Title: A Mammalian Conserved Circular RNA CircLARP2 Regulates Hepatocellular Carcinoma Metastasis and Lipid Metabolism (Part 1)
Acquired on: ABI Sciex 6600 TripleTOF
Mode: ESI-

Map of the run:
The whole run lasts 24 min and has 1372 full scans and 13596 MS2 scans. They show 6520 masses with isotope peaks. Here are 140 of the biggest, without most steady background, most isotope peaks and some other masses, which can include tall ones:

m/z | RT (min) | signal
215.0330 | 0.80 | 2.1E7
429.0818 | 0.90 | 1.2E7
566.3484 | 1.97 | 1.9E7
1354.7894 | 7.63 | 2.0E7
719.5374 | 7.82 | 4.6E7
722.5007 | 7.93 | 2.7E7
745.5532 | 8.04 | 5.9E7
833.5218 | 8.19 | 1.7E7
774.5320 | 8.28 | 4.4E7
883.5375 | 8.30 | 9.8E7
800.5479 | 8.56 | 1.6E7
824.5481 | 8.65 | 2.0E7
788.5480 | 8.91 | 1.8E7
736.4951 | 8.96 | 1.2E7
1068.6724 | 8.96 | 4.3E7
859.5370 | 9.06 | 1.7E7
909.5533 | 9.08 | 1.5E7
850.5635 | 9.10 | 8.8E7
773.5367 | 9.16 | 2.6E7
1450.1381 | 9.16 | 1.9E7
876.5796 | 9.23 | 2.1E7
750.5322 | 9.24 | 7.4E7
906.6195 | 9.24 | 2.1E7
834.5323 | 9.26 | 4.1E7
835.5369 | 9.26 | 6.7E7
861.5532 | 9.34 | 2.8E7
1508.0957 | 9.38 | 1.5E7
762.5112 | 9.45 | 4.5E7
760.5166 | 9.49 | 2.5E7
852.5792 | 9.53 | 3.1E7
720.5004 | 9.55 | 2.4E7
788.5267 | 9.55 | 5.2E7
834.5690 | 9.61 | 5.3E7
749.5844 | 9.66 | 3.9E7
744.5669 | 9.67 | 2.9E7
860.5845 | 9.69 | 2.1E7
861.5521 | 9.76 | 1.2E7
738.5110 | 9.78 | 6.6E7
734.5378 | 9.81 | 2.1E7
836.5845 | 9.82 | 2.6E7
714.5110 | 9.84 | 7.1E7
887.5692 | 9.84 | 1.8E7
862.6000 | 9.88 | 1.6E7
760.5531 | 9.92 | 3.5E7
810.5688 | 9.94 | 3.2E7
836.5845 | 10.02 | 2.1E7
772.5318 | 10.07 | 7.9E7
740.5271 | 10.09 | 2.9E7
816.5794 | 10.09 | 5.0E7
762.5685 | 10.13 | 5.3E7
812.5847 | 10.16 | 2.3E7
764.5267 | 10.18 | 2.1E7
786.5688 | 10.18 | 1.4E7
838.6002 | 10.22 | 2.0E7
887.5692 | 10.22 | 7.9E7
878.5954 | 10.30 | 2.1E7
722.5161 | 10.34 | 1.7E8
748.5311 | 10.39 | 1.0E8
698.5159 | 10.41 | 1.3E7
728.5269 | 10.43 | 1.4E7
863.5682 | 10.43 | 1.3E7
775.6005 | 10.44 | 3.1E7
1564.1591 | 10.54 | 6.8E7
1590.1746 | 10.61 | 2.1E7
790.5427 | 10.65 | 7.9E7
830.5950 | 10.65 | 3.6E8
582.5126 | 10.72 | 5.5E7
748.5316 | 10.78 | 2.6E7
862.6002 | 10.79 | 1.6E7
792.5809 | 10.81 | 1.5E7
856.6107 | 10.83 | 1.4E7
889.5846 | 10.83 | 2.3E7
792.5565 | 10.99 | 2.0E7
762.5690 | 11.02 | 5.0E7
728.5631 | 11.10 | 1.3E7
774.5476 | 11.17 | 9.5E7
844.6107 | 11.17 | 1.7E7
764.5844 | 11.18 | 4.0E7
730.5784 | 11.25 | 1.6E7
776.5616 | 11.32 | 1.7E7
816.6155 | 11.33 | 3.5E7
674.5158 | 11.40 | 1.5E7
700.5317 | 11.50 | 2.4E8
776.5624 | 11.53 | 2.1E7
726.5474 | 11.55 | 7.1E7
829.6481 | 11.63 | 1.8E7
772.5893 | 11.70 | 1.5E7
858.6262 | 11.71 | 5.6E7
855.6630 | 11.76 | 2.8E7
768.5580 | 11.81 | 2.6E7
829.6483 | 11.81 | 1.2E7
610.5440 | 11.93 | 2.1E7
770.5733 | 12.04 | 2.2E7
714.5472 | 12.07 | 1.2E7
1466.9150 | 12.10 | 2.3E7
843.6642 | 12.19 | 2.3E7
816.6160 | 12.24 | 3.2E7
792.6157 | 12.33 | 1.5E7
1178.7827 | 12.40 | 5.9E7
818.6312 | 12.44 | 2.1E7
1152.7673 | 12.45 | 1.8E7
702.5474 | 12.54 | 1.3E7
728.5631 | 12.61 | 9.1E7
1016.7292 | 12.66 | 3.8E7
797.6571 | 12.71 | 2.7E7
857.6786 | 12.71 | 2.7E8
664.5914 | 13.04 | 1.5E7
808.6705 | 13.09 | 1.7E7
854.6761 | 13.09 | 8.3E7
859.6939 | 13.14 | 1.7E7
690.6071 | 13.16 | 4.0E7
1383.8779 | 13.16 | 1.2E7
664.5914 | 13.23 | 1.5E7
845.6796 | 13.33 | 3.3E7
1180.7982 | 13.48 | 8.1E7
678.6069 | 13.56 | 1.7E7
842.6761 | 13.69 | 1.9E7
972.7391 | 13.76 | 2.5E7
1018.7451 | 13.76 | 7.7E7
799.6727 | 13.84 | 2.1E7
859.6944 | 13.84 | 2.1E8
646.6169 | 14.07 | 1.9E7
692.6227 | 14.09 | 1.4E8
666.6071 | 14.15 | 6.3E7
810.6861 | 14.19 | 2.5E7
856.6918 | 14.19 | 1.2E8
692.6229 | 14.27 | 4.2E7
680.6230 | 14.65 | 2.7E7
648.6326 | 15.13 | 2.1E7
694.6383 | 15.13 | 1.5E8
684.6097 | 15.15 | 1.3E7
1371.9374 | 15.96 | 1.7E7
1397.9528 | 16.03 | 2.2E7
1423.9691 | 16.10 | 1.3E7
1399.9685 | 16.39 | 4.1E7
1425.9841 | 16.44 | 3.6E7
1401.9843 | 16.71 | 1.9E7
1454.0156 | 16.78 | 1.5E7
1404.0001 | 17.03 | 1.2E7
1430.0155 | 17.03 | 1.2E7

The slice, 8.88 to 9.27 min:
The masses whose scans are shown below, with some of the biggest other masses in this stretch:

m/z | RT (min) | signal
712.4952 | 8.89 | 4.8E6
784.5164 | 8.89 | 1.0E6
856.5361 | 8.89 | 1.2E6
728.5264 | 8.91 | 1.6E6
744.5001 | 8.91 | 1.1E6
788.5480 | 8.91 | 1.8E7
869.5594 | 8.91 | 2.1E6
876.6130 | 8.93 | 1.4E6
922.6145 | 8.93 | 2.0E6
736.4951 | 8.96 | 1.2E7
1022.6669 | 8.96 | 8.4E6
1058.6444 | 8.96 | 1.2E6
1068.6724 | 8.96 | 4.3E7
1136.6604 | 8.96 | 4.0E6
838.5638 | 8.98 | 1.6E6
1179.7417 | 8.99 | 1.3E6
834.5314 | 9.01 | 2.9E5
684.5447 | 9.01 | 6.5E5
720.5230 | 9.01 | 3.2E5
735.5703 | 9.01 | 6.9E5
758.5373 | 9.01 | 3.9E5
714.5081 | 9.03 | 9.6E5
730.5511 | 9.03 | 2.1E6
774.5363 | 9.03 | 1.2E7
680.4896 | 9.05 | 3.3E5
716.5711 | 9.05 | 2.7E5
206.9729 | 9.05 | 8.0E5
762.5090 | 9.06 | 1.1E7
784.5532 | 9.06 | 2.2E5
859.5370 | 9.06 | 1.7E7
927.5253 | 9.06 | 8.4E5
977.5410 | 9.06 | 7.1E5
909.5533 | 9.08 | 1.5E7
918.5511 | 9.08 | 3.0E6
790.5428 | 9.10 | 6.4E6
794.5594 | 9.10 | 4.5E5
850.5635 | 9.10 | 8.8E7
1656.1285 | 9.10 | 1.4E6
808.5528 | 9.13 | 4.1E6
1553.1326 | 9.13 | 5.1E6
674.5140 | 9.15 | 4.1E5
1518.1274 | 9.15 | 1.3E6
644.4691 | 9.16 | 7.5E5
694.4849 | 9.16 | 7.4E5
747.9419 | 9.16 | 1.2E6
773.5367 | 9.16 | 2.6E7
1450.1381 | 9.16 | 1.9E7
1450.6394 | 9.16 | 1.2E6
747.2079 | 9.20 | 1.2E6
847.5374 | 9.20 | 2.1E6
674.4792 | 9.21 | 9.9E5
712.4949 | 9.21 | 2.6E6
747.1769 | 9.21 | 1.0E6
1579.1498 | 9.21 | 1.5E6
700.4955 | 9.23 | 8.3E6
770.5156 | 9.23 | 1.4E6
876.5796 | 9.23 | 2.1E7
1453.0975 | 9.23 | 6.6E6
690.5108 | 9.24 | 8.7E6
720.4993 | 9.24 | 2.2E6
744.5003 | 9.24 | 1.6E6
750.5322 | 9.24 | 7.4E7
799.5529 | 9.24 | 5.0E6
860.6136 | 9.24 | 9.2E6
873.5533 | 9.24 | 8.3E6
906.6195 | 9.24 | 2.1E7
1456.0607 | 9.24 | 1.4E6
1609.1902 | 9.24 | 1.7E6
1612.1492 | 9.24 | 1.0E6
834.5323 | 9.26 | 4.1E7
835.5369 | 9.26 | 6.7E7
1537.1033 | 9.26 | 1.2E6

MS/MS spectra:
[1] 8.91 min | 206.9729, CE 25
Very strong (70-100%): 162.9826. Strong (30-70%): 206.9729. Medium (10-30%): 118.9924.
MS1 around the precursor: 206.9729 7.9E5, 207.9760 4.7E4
Likely inorganic or metal-containing ion. Confidence 0.80.

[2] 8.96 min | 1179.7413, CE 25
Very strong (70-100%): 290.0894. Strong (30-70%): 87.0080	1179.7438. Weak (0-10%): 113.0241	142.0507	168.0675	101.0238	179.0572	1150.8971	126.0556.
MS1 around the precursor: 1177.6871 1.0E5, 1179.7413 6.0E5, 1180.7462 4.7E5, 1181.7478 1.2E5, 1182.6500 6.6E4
C59H107N2O21-; most likely C59H108N2O21 as [M-H]-. No structure assigned. Confidence 0.92. Likely class: Sphingolipids.
Peak formulas, by exact mass:
1179.7438 C59H107N2O21- precursor
290.0894 C11H16NO8-
142.0507 C6H8NO3-
113.0241 C5H5O3-
Structure candidates for C59H108N2O21 [M-H]-, most likely first:
0.27 GM3 d18:1/18:0, CCCCCCCCCCCCCC=CC(O)C(COC1OC(CO)C(OC2OC(CO)C(O)C(OC3(C(=O)O)CC(O)C(NC(C)=O)C(C(O)C(O)CO)O3)C2O)C(O)C1O)NC(=O)CCCCCCCCCCCCCCCCC
0.13 GM3 d20:1/16:0, CCCCCCCCCCCCCCCC=CC(O)C(COC1OC(CO)C(OC2OC(CO)C(O)C(OC3(C(=O)O)CC(O)C(NC(C)=O)C(C(O)C(O)CO)O3)C2O)C(O)C1O)NC(=O)CCCCCCCCCCCCCCC
0.04 CCCCCCCCCCCCCCCCC=CC(O)C(COC1OC(CO)C(OC2OC(CO)C(O)C(OC3(C(=O)O)CC(O)C(NC(C)=O)C(C(O)C(O)CO)O3)C2O)C(O)C1O)NC(=O)CCCCCCCCCCCCCC
0.04 CCCCCCCCCCCCCCCCCC=CC(O)C(COC1OC(CO)C(OC2OC(CO)C(O)C(OC3(C(=O)O)CC(O)C(NC(C)=O)C(C(O)C(O)CO)O3)C2O)C(O)C1O)NC(=O)CCCCCCCCCCCCC
0.03 CCCCCCCCCCC=CC(O)C(COC1OC(CO)C(OC2OC(CO)C(O)C(OC3(C(=O)O)CC(O)C(NC(C)=O)C(C(O)C(O)CO)O3)C2O)C(O)C1O)NC(=O)CCCCCCCCCCCCCCCCCCCC
0.49 none of these

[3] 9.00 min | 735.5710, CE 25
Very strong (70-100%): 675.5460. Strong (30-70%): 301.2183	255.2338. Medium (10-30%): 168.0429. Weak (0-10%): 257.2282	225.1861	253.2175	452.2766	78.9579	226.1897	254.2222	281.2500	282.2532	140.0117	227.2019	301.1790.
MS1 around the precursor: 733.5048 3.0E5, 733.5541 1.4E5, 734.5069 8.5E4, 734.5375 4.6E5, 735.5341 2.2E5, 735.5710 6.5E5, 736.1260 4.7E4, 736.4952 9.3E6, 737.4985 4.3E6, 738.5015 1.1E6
Level 3: SM 33:0;O2 | C38H79N2O6P | [M+HCOO]-.
Peak formulas, by exact mass:
675.5460 C37H76N2O6P- loss of C2H4O2
301.2183 C20H29O2-
281.2500 C18H33O2-
257.2282 C19H29-
255.2338 C16H31O2-
253.2175 C16H29O2-
225.1861 C14H25O2-
168.0429 C4H11NO4P-

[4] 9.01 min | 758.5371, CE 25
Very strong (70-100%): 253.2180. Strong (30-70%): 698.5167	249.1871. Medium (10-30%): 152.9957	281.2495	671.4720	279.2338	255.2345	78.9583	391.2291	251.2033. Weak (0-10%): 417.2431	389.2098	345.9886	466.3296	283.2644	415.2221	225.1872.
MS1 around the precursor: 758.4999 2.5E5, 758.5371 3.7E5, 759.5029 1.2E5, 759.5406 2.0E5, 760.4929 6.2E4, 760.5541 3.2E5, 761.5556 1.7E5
Ion formula probably C41H77NO9P-. Another ion of the same compound would help confirm this. Confidence 0.53.
Peak formulas, by exact mass:
698.5167 C39H73NO7P- loss of C2H4O2
671.4720 C40H66NO5P-•
417.2431 C21H38O6P-
391.2291 C26H31O3-
283.2644 C18H35O2-
281.2495 C18H33O2-
279.2338 C18H31O2-
255.2345 C16H31O2-
253.2180 C16H29O2-
251.2033 C16H27O2-
249.1871 C16H25O2-
225.1872 C14H25O2-
152.9957 C3H6O5P-

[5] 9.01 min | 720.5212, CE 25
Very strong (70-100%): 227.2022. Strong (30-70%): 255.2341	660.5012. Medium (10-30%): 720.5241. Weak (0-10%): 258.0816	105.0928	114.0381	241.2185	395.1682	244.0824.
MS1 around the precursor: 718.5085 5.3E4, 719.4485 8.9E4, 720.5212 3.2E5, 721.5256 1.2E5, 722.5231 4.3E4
Ion formula probably C38H75NO9P-. Another ion of the same compound would help confirm this. Confidence 0.54.
Peak formulas, by exact mass:
720.5241 C38H75NO9P- precursor
660.5012 C36H71NO7P- loss of C2H4O2
255.2341 C16H31O2-
241.2185 C15H29O2-
227.2022 C14H27O2-
105.0928 C5H13O2-

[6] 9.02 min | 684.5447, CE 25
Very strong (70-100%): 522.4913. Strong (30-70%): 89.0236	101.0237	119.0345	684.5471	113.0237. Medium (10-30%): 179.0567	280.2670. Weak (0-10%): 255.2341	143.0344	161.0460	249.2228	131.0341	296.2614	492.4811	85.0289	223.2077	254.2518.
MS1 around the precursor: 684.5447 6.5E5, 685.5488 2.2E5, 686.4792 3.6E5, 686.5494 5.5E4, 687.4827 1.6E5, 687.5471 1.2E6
C39H74NO8-; most likely C39H75NO8 as [M-H]-. No structure assigned.

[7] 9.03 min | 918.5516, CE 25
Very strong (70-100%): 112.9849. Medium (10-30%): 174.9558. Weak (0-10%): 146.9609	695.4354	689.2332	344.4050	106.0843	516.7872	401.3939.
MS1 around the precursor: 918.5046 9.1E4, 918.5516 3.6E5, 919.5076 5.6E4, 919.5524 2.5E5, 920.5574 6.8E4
The ion is C48H82NNaO12P-. Another ion of the same compound would help confirm this.

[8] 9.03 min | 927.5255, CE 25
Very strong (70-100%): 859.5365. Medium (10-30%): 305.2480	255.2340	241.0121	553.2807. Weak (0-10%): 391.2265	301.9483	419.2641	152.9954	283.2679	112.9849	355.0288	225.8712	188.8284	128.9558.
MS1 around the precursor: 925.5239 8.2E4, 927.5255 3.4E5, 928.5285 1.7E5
Ion formula probably C46H81NaO15P-. Another ion of the same compound would help confirm this. Confidence 0.52.
Peak formulas, by exact mass:
553.2807 C25H46O11P-
419.2641 C19H40NaO8-
305.2480 C18H34NaO2-
255.2340 C16H31O2-

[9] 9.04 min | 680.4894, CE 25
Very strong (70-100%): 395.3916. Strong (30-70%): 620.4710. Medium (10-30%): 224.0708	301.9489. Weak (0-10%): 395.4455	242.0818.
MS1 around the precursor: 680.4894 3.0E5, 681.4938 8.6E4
A weak lead: LPC 26:0, C34H70NO7P, [M+HCOO]-. Confidence 0.60.
Peak formulas, by exact mass:
395.3916 C26H51O2-
224.0708 C7H15NO5P-

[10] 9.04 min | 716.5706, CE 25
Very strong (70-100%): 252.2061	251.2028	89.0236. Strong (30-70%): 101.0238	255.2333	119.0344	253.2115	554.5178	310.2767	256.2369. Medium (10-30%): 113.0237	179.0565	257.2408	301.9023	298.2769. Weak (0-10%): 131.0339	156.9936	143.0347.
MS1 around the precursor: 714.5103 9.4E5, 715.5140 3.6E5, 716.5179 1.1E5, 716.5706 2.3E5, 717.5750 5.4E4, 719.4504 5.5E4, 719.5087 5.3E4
The ion is C40H78NO9-.

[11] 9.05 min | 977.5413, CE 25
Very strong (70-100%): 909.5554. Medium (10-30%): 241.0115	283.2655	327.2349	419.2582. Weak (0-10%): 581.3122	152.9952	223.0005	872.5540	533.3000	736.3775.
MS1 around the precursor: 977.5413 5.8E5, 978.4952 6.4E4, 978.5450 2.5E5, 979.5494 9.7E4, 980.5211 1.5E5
A weak lead: PI 40:6, C49H83O13P, [M-H+HCOONa]-. Another ion of the same compound would help confirm this. Confidence 0.68.
Peak formulas, by exact mass:
909.5554 C49H82O13P- loss of CHNaO2
327.2349 C22H31O2-
283.2655 C18H35O2-
223.0005 C4H9NaO7P-

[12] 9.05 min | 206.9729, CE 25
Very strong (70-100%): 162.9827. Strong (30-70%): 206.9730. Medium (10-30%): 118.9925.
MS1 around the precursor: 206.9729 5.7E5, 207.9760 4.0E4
Likely inorganic or metal-containing ion. Confidence 0.80.

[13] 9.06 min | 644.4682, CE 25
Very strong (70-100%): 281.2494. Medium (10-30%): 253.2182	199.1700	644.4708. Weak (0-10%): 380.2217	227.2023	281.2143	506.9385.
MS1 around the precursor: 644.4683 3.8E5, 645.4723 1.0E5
A weak lead: PE O-30:2, C35H68NO7P, [M-H]-. Confidence 0.97.
Peak formulas, by exact mass:
644.4708 C35H67NO7P- precursor
380.2217 C17H35NO6P-
281.2494 C18H33O2-
253.2182 C16H29O2-
227.2023 C14H27O2-

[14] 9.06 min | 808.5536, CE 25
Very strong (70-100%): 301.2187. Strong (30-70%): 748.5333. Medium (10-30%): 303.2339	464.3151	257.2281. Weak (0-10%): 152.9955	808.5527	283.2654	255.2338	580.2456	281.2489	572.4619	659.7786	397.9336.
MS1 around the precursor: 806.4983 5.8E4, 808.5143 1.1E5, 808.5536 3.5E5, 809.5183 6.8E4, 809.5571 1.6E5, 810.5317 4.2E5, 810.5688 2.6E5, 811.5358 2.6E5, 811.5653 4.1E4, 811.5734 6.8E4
A weak lead: PC O-36:6, C44H78NO7P, [M+HCOO]-. Confidence 0.51.
Peak formulas, by exact mass:
808.5527 C45H79NO9P- precursor
748.5333 C43H75NO7P- loss of C2H4O2
464.3151 C23H47NO6P-
303.2339 C20H31O2-
301.2187 C20H29O2-
283.2654 C18H35O2-
281.2489 C18H33O2-
257.2281 C19H29-
255.2338 C16H31O2-
152.9955 C3H6O5P-

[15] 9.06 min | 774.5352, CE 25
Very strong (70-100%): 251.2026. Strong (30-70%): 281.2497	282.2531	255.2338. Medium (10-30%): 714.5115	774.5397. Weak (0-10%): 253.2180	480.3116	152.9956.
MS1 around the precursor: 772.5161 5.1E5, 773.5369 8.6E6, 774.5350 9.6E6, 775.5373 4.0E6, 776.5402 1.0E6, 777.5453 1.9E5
Fragments are those of a phosphatidylcholine. Mass fits PC 16:0_16:2, C40H76NO8P, as [M+HCOO]-. Chain lengths come from the fragments; sn-positions and double-bond positions are open.
Peak formulas, by exact mass:
774.5397 C41H77NO10P- precursor
714.5115 C39H73NO8P- loss of C2H4O2
480.3116 C23H47NO7P-
281.2497 C18H33O2-
255.2338 C16H31O2-
253.2180 C16H29O2-
251.2026 C16H27O2-
152.9956 C3H6O5P-

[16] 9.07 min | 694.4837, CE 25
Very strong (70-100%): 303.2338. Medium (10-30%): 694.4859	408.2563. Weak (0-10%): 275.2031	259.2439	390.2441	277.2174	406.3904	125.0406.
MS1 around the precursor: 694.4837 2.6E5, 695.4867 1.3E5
C39H69NO7P-; most likely C39H70NO7P as [M-H]-. No structure assigned. Confidence 0.98. Likely class: Glycerophospholipids.
Peak formulas, by exact mass:
694.4859 C39H69NO7P- precursor
303.2338 C20H31O2-
277.2174 C18H29O2-
275.2031 C18H27O2-
259.2439 C19H31-

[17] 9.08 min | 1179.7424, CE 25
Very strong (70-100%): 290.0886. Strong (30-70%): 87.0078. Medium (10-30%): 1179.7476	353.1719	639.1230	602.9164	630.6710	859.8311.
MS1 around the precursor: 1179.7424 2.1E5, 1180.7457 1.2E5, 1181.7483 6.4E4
[M-H]- of C59H108N2O21; a weak lead is GM3 d18:0/18:1, CCCCCCC=CCCCCCCCCCC(=O)NC(COC1OC(CO)C(OC2OC(CO)C(O)C(OC3(C(=O)O)CC(O)C(NC(C)=O)C(C(O)C(O)CO)O3)C2O)C(O)C1O)C(O)CCCCCCCCCCCCCCC or something close to it.

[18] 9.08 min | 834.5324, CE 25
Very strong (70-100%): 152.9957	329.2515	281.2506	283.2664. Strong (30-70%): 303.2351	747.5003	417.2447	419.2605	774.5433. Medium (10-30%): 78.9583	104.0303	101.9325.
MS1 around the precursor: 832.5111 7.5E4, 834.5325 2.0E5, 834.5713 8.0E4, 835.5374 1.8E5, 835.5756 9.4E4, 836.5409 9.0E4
The fragments point to phosphatidylserine: PS 18:1_22:5, C46H78NO10P, [M-H]-.
Peak formulas, by exact mass:
747.5003 C43H72O8P- loss of C3H5NO2
419.2605 C28H35O3-
417.2447 C28H33O3-
152.9957 C3H6O5P-

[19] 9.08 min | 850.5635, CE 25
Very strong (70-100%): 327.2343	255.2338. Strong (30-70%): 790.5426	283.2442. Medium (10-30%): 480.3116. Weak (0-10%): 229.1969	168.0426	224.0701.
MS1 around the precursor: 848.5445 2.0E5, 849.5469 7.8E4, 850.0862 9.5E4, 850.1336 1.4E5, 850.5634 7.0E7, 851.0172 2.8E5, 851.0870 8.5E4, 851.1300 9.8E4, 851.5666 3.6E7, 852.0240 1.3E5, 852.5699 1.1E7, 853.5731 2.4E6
Lipid: PC 16:0_22:6 (C46H80NO8P, [M+HCOO]-). Double-bond positions are not determined.
Peak formulas, by exact mass:
790.5426 C45H77NO8P- loss of C2H4O2
480.3116 C23H47NO7P-
327.2343 C22H31O2-
283.2442 C21H31-
255.2338 C16H31O2-
229.1969 C17H25-
224.0701 C7H15NO5P-

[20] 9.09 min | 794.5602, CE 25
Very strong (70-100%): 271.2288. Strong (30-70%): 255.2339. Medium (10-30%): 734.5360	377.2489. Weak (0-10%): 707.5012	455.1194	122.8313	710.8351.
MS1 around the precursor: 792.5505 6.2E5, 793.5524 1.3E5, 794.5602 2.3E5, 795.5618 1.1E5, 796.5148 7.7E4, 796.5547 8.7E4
Ion formula probably C41H81NO11P-. Confidence 0.60.
Peak formulas, by exact mass:
734.5360 C39H77NO9P- loss of C2H4O2
377.2489 C26H33O2-
271.2288 C16H31O3-
255.2339 C16H31O2-

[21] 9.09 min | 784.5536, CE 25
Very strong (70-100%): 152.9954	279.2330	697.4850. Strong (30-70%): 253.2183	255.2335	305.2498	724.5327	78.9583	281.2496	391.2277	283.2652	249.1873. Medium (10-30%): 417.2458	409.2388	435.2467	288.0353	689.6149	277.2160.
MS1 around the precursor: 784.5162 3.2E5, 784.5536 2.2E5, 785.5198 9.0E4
Ion formula probably C43H79NO9P-. Another ion of the same compound would help confirm this. Confidence 0.78. The spectrum may be mixed.
Peak formulas, by exact mass:
724.5327 C41H75NO7P- loss of C2H4O2
697.4850 C39H70O8P- loss of C4H9NO
417.2458 C28H33O3-
409.2388 C26H33O4-
391.2277 C19H36O6P-
305.2498 C20H33O2-
283.2652 C18H35O2-
281.2496 C18H33O2-
279.2330 C18H31O2-
255.2335 C16H31O2-
253.2183 C16H29O2-
249.1873 C16H25O2-
152.9954 C3H6O5P-

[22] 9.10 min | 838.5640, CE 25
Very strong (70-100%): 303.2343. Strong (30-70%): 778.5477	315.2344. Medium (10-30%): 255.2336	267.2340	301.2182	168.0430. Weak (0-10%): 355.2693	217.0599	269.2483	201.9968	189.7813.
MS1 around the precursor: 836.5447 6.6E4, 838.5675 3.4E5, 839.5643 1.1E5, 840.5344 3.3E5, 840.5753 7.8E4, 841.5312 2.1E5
C46H81NO10P-; most likely C45H80NO8P as [M+HCOO]-. No structure assigned. Confidence 0.97. Likely class: Glycerophospholipids.
Peak formulas, by exact mass:
315.2344 C21H31O2-
303.2343 C20H31O2-
301.2182 C20H29O2-
267.2340 C17H31O2-
255.2336 C16H31O2-
168.0430 C4H11NO4P-

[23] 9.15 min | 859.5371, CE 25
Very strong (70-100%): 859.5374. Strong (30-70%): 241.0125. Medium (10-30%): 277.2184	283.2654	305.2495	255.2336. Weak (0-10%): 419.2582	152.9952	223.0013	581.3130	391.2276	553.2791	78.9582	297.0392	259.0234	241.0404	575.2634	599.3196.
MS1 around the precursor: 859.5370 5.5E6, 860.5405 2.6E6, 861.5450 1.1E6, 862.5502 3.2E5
Level 3: PI 36:3 | C45H81O13P | [M-H]-.
Peak formulas, by exact mass:
859.5374 C45H80O13P- precursor
581.3130 C27H50O11P-
575.2634 C27H44O11P-
553.2791 C25H46O11P-
419.2582 C21H40O6P-
391.2276 C19H36O6P-
305.2495 C20H33O2-
297.0392 C9H14O9P-
283.2654 C18H35O2-
277.2184 C18H29O2-
259.0234 C6H12O9P-
255.2336 C16H31O2-
241.0125 C6H10O8P-
223.0013 C6H8O7P-

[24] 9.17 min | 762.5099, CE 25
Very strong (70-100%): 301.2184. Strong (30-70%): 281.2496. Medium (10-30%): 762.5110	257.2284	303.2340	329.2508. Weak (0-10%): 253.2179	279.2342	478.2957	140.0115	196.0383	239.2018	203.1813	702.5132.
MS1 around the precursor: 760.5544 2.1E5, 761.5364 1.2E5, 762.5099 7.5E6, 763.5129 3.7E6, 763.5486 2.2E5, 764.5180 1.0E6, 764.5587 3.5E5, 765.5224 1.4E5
phosphatidylethanolamine; PE 18:1_20:5; C43H74NO8P; [M-H]-. Double-bond positions are not determined.
Peak formulas, by exact mass:
762.5110 C43H73NO8P- precursor
478.2957 C23H45NO7P-
303.2340 C20H31O2-
301.2184 C20H29O2-
281.2496 C18H33O2-
279.2342 C18H31O2-
257.2284 C19H29-
253.2179 C16H29O2-
239.2018 C15H27O2-
196.0383 C5H11NO5P-
140.0115 C2H7NO4P-

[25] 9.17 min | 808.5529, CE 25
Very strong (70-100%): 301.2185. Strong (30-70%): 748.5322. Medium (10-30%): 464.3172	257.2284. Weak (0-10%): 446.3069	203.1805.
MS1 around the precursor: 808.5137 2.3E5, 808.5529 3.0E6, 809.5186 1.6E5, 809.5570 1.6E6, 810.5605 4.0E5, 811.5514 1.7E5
A weak lead: PC O-36:6, C44H78NO7P, [M+HCOO]-. Confidence 0.53.
Peak formulas, by exact mass:
748.5322 C43H75NO7P- loss of C2H4O2
464.3172 C23H47NO6P-
301.2185 C20H29O2-
257.2284 C19H29-

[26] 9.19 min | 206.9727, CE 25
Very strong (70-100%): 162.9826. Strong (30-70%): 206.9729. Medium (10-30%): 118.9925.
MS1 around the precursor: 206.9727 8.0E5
Likely inorganic or metal-containing ion. A better scan would help confirm this. Confidence 0.78.

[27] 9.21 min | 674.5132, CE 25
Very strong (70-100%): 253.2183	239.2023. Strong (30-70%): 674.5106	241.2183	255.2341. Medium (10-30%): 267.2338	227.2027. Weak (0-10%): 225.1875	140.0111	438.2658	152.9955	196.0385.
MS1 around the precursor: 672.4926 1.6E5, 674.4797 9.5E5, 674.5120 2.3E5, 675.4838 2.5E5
Tentative formulas, best first: C39H68N3O6- 0.32. The spectrum may be mixed.

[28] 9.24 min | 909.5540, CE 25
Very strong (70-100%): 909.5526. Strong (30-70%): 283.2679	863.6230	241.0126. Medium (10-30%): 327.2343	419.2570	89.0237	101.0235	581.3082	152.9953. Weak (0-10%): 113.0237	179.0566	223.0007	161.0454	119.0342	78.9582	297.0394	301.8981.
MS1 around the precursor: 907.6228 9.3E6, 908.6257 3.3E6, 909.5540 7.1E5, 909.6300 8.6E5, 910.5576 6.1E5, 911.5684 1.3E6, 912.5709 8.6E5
Appears at about the same time as scan 11, and together they fit one molecule, C49H83O13P, as [M-H+HCOONa]- there and [M-H]- here. That would make the ion C49H82O13P-.

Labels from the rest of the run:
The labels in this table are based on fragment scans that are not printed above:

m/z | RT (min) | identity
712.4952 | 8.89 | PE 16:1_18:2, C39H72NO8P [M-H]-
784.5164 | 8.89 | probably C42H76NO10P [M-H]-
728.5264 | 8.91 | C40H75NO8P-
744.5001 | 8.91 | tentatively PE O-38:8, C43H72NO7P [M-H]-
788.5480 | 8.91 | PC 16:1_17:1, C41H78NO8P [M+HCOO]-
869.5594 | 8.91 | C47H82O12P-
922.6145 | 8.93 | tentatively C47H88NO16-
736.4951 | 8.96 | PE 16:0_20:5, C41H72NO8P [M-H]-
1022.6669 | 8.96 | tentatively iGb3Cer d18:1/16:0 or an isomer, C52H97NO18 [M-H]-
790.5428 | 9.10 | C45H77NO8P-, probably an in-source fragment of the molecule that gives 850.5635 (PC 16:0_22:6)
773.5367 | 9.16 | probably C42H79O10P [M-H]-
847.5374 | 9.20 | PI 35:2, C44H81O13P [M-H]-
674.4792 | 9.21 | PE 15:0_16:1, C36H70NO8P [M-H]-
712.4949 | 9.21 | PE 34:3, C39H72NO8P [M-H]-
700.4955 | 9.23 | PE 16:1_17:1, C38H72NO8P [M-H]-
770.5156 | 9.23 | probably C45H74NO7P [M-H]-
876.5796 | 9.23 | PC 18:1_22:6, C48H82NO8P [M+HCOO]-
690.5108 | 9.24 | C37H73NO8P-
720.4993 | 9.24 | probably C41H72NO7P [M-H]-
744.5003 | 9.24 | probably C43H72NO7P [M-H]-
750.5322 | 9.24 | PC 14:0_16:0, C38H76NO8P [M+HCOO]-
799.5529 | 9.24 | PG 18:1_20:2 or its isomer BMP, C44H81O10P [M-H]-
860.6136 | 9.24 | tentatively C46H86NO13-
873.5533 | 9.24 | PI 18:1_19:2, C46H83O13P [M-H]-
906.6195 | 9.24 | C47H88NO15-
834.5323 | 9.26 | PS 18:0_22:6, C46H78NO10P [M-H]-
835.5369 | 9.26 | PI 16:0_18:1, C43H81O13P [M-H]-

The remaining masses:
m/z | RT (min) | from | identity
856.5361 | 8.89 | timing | probably [M+HCOO+HCOONa]- of the molecule that gives 788.5480 (PC 16:1_17:1)
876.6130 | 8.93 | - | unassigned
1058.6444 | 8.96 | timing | probably [M+Cl]- of the molecule that gives 1022.6669 (tentatively iGb3Cer d18:1/16:0 or an isomer)
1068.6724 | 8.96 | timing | probably [M+HCOO]- of the molecule that gives 1022.6669 (tentatively iGb3Cer d18:1/16:0 or an isomer)
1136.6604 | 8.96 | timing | probably [M+CF3COO]- of the molecule that gives 1022.6669 (tentatively iGb3Cer d18:1/16:0 or an isomer)
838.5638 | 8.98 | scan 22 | probably C45H80NO8P [M+HCOO]-
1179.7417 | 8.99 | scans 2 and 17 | tentatively GM3 d18:0/18:1 or an isomer, C59H108N2O21 [M-H]-
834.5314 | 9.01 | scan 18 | PS 18:1_22:5, C46H78NO10P [M-H]-
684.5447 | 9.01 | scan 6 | probably C39H75NO8 [M-H]-
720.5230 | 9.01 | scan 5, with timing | tentatively C38H75NO9P-, though it may just be [M+Cl]- of the molecule that gives 684.5447 (C39H75NO8)
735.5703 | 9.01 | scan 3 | SM 33:0;O2, C38H79N2O6P [M+HCOO]-
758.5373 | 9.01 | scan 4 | tentatively C41H77NO9P-
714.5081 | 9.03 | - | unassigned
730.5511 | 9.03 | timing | probably [M+HCOO]- of the molecule that gives 684.5447 (C39H75NO8)
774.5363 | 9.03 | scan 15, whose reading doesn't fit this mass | unassigned
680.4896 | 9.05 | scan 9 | tentatively LPC 26:0, C34H70NO7P [M+HCOO]-
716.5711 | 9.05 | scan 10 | probably C40H78NO9-
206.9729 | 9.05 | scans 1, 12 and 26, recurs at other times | probably an inorganic or metal-containing ion (perhaps background, or a peak's tail)
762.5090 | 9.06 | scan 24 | PE 18:1_20:5, C43H74NO8P [M-H]-
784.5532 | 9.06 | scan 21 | tentatively C43H79NO9P- (the spectrum may be mixed)
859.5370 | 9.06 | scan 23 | PI 36:3, C45H81O13P [M-H]-
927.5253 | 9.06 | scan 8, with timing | probably [M-H+HCOONa]- of the molecule that gives 859.5370 (PI 36:3)
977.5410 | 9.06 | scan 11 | tentatively PI 40:6, C49H83O13P [M-H+HCOONa]-
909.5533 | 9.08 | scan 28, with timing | probably [M-H]- of the molecule that gives 977.5410 (tentatively PI 40:6)
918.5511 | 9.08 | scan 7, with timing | probably [M+HCOO+HCOONa]- of the molecule that gives 850.5635 (PC 16:0_22:6)
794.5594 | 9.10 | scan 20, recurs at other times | tentatively C41H81NO11P- (perhaps background, or a peak's tail)
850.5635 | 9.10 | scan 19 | PC 16:0_22:6, C46H80NO8P [M+HCOO]-
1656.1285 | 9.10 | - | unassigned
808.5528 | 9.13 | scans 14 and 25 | tentatively PC O-36:6, C44H78NO7P [M+HCOO]-
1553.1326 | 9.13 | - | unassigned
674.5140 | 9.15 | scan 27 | unassigned
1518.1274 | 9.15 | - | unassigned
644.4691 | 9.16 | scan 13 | tentatively PE O-30:2, C35H68NO7P [M-H]-
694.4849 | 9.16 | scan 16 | probably C39H70NO7P [M-H]-
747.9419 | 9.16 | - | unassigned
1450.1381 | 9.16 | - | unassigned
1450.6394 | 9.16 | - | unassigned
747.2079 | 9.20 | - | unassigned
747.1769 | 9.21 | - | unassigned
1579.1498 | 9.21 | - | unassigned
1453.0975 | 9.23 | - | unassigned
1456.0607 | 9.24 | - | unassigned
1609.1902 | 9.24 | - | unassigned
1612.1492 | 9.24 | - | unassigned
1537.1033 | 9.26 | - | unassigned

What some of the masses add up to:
- At 8.91 min, 2 masses probably come from one molecule, PC 16:1_17:1 (C41H78NO8P): 788.5480 [M+HCOO]- and 856.5361 [M+HCOO+HCOONa]-.
- At 8.96 min, 4 masses probably come from one molecule, tentatively iGb3Cer d18:1/16:0 or an isomer (C52H97NO18): 1022.6669 [M-H]-, 1068.6724 [M+HCOO]-, 1058.6444 [M+Cl]- and 1136.6604 [M+CF3COO]-.
- At 9.01 min, 2 masses probably come from one molecule, C39H75NO8: 684.5447 [M-H]- and 730.5511 [M+HCOO]-.
- At 9.06 min, 2 masses probably come from one molecule, PI 36:3 (C45H81O13P): 859.5370 [M-H]- and 927.5253 [M-H+HCOONa]-.
- At 9.06 min, 2 masses probably come from one molecule, tentatively PI 40:6 (C49H83O13P): 977.5410 [M-H+HCOONa]- and 909.5533 [M-H]-.
- At 9.10 min, 3 masses probably come from one molecule, PC 16:0_22:6 (C46H80NO8P): 850.5635 [M+HCOO]-, 918.5511 [M+HCOO+HCOONa]- and 790.5428 fragment.